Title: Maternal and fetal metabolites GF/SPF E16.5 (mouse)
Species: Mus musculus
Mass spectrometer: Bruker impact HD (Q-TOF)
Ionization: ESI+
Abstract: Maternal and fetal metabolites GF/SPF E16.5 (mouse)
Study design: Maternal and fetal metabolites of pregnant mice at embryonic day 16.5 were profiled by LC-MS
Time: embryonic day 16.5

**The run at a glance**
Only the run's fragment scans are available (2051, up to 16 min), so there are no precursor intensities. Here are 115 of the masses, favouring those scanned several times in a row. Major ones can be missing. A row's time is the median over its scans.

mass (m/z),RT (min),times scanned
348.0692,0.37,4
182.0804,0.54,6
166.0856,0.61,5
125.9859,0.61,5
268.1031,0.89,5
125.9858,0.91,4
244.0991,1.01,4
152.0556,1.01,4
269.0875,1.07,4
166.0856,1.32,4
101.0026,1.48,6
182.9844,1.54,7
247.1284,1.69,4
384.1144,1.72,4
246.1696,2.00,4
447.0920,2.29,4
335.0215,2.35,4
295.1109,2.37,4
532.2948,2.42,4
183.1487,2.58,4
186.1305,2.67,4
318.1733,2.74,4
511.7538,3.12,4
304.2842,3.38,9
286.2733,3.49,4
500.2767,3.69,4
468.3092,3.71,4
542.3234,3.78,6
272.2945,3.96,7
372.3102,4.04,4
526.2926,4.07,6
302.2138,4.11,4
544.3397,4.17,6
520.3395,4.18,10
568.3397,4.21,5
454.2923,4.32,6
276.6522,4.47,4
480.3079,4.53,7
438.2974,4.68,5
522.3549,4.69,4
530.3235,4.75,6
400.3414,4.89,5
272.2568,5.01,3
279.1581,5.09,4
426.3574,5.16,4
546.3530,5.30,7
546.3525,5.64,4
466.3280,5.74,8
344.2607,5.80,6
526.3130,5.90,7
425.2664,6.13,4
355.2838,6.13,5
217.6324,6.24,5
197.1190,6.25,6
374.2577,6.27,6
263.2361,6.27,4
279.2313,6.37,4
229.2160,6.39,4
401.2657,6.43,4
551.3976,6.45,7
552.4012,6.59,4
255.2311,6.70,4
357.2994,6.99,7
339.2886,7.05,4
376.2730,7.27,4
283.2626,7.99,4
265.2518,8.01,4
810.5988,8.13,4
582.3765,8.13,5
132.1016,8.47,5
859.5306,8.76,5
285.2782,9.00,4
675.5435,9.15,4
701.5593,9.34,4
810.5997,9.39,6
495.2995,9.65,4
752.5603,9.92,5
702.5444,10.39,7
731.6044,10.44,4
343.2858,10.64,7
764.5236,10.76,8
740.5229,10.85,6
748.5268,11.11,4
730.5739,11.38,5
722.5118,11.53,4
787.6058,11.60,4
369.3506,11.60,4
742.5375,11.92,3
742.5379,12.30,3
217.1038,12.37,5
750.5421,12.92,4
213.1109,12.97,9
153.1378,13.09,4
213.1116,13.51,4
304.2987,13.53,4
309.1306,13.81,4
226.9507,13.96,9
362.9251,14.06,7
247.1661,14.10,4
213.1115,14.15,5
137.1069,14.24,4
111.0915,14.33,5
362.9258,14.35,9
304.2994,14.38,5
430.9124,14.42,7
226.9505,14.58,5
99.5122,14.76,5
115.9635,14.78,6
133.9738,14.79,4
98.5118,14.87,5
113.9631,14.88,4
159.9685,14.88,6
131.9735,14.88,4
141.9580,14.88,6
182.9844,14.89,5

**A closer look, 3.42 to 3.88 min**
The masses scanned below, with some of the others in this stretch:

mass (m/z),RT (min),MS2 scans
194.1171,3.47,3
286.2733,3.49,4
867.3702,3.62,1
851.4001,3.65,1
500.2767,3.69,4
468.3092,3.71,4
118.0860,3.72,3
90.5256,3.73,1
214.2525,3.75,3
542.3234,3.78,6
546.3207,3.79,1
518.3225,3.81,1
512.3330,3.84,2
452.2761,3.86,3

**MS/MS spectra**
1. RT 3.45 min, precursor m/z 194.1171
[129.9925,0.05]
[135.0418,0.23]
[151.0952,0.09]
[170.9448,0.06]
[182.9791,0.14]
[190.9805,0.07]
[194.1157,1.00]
Ion formula probably C11H16NO2+. This scan alone may not settle the call.

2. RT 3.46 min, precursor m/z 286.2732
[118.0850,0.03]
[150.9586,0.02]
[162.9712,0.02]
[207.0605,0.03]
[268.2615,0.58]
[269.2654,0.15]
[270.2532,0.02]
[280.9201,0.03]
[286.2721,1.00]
Composition C17H36NO2+; not identified further. This scan alone may not settle the call.
Annotated peaks: 118.0850 = C5H12NO2+ | 268.2615 = C17H34NO+ loss of H2O | 286.2721 = precursor

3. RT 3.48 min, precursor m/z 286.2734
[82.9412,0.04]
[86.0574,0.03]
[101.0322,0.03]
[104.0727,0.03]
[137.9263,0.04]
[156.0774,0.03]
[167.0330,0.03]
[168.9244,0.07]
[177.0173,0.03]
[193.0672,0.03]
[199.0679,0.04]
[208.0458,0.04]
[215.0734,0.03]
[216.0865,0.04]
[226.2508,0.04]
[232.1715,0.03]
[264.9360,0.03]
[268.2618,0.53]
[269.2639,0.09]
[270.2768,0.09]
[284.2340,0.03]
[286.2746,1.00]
Likely formula C17H35NO2 ([M+H]+, ion C17H36NO2+).
Annotated peaks: 226.2508 = C15H32N+ loss of C2H4O2 | 268.2618 = C17H34NO+ loss of H2O | 286.2746 = precursor

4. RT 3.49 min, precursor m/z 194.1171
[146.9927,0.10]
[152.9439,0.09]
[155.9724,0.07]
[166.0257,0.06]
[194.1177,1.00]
Ion formula probably C11H16NO2+.

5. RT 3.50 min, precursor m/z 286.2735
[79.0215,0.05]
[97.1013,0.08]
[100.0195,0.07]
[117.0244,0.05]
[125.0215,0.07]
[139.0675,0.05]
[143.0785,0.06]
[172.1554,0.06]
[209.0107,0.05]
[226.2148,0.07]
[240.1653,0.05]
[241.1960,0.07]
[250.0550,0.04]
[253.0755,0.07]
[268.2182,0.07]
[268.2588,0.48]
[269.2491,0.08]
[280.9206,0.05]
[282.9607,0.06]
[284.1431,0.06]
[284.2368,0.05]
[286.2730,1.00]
Composition C17H36NO2+; not identified further.

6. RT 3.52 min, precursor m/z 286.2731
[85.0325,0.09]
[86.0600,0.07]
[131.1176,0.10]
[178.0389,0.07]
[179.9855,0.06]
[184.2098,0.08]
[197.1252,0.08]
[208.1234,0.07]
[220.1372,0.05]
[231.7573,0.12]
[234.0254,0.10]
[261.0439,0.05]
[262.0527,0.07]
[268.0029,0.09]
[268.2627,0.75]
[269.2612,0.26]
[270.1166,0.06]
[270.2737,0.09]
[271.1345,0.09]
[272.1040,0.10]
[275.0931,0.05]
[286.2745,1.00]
Likely formula C17H35NO2 ([M+H]+, ion C17H36NO2+).

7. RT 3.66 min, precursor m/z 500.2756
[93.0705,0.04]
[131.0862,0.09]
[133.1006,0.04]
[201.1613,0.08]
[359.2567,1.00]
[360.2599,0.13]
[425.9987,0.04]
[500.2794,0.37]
Lipid: LPE 20:5 (C25H42NO7P, [M+H]+). Double-bond position and branching are not determined.
Annotated peaks: 93.0705 = C7H9+ | 131.0862 = C10H11+ | 133.1006 = C10H13+ | 359.2567 = C23H35O3+ | 500.2794 = precursor

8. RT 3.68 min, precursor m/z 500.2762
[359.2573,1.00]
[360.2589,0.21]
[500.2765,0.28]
lysophosphatidylethanolamine; LPE 20:5; C25H42NO7P; [M+H]+.
Annotated peaks: 359.2573 = C23H35O3+ | 500.2765 = precursor

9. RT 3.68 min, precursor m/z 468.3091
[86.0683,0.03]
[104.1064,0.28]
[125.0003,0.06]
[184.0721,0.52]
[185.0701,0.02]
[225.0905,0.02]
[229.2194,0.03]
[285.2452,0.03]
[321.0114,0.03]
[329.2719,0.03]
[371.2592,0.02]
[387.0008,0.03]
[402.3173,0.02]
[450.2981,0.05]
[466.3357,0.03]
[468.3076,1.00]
LPC 14:0, C22H46NO7P, [M+H]+; lysophosphatidylcholine by its class-specific fragments.
Annotated peaks: 104.1064 = C5H14NO+ | 125.0003 = C2H6O4P+ | 184.0721 = C5H15NO4P+ | 450.2981 = C22H45NO6P+ loss of H2O | 468.3076 = precursor

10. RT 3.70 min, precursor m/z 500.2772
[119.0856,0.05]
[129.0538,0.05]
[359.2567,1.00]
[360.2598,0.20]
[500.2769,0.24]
[M+H]+ of LPE 20:5, C25H42NO7P (rule-based lipid annotation). Double-bond position and branching are not determined.
Annotated peaks: 119.0856 = C9H11+ | 129.0538 = C6H9O3+ | 359.2567 = C23H35O3+ | 500.2769 = precursor

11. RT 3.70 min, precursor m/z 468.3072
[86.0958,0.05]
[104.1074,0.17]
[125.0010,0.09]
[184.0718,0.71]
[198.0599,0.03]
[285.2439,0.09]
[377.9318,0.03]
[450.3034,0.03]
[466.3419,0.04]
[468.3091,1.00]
Fragments are those of a lysophosphatidylcholine. Mass fits LPC 14:0, C22H46NO7P, as [M+H]+. Branching and the place of the chain on the backbone are not determined.
Annotated peaks: 86.0958 = C5H12N+ | 104.1074 = C5H14NO+ | 184.0718 = C5H15NO4P+ | 285.2439 = C20H31N+• | 468.3091 = precursor

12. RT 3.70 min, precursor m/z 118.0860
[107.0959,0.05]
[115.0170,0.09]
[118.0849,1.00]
Ion formula probably C5H12NO2+. This scan alone may not settle the call.

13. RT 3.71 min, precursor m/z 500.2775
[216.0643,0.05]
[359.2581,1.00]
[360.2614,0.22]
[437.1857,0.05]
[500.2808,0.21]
[M+H]+ of LPE 20:5, C25H42NO7P (rule-based lipid annotation). The chain is known only by its carbons and double bonds.
Annotated peaks: 216.0643 = C12H10NO3+ | 359.2581 = C23H35O3+ | 500.2808 = precursor

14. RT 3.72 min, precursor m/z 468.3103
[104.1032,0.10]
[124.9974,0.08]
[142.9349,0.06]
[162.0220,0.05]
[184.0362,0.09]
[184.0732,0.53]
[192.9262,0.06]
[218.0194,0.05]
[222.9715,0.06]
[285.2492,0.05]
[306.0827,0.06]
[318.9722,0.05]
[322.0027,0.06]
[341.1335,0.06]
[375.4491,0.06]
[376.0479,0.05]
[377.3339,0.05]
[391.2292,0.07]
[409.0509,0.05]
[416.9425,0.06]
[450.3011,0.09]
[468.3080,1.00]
Ion formula probably C22H47NO7P+.

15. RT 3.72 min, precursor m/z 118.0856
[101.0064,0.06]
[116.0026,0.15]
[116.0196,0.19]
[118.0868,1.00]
Ion formula probably C5H12NO2+.

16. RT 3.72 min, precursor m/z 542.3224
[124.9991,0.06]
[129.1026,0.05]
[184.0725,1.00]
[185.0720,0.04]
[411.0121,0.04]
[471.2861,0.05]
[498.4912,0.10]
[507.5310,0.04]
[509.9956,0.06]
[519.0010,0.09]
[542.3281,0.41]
Likely formula C28H48NO7P ([M+H]+, ion C28H49NO7P+). Class: Glycerophospholipids.
Annotated peaks: 124.9991 = C2H6O4P+ | 184.0725 = C5H15NO4P+ | 471.2861 = C25H44O6P+ loss of C3H5NO | 542.3281 = precursor

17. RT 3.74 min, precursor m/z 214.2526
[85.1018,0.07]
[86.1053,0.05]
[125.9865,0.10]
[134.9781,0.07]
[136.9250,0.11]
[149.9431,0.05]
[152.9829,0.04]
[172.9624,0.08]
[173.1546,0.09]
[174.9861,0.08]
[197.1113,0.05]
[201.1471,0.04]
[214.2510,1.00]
Composition C14H32N+; not identified further.

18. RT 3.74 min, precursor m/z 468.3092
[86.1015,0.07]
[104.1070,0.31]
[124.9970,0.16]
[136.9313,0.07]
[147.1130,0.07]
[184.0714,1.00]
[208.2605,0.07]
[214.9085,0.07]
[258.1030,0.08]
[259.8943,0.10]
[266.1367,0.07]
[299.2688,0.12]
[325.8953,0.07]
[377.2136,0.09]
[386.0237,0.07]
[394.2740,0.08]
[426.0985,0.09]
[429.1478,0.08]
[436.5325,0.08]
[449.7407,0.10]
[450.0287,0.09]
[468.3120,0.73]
[M+H]+ of LPC 14:0, C22H46NO7P (rule-based lipid annotation).
Annotated peaks: 104.1070 = C5H14NO+ | 184.0714 = C5H15NO4P+ | 468.3120 = precursor

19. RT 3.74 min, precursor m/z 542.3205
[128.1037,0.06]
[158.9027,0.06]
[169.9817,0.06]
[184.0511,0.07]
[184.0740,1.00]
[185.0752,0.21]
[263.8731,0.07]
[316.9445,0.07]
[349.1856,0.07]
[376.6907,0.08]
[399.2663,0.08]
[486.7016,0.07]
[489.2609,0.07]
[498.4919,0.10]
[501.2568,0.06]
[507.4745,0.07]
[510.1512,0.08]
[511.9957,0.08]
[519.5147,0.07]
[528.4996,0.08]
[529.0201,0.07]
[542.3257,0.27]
Ion formula probably C28H49NO7P+. This scan alone may not settle the call.
Annotated peaks: 399.2663 = C22H40O4P+ | 542.3257 = precursor

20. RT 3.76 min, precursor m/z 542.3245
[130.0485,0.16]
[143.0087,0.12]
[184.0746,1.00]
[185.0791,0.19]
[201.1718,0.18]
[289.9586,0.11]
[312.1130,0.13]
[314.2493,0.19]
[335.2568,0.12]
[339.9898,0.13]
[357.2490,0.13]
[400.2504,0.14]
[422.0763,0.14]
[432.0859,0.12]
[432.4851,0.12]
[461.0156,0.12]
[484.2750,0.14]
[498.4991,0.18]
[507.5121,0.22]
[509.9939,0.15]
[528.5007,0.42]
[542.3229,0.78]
Ion formula probably C28H49NO7P+.

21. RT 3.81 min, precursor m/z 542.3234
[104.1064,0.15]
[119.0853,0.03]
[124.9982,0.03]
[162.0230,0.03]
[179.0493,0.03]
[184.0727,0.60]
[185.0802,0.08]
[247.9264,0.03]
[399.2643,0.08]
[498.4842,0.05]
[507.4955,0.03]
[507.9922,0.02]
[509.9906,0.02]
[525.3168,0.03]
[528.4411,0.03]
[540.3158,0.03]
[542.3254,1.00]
Likely formula C28H48NO7P ([M+H]+, ion C28H49NO7P+). Class: Glycerophospholipids.
Annotated peaks: 104.1064 = C5H14NO+ | 119.0853 = C9H11+ | 124.9982 = C2H6O4P+ | 179.0493 = C13H7O+ | 184.0727 = C5H15NO4P+ | 185.0802 = C9H13O4+ | 399.2643 = C22H40O4P+ | 542.3254 = precursor

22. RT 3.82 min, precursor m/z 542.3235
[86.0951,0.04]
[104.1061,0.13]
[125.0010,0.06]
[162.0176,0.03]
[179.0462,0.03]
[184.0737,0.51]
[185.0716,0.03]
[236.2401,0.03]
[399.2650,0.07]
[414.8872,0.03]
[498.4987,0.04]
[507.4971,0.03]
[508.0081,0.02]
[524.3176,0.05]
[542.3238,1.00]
Fragments are those of a lysophosphatidylcholine. Mass fits LPC 20:5, C28H48NO7P, as [M+H]+.
Annotated peaks: 86.0951 = C5H12N+ | 104.1061 = C5H14NO+ | 179.0462 = C6H12O4P+ | 399.2650 = C22H40O4P+ | 542.3238 = precursor

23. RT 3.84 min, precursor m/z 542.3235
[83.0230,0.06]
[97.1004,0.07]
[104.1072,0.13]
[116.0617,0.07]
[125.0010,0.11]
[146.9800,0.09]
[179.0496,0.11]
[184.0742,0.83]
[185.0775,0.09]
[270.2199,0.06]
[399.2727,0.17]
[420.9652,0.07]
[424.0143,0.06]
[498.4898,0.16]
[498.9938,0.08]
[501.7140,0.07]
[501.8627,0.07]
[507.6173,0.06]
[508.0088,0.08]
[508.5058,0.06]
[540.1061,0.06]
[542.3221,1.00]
Probably LPC 20:5, C28H48NO7P, as [M+H]+.
Annotated peaks: 97.1004 = C7H13+ | 104.1072 = C5H14NO+ | 179.0496 = C13H7O+ | 270.2199 = C19H28N+ | 542.3221 = precursor

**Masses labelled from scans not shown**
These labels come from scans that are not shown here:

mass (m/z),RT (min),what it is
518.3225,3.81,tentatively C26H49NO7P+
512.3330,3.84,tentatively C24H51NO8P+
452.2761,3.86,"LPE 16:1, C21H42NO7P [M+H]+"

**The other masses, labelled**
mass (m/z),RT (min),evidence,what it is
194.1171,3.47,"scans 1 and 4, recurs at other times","tentatively C11H16NO2+ (perhaps background, or a peak's tail)"
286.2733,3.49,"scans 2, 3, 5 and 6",probably C17H35NO2 [M+H]+
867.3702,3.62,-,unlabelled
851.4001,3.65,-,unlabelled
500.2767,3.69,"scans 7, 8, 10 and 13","LPE 20:5, C25H42NO7P [M+H]+"
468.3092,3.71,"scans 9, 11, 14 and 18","LPC 14:0, C22H46NO7P [M+H]+"
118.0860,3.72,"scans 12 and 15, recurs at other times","tentatively C5H12NO2+ (perhaps background, or a peak's tail)"
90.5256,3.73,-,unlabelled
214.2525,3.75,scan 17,probably C14H32N+
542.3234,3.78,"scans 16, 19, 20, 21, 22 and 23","LPC 20:5, C28H48NO7P [M+H]+"
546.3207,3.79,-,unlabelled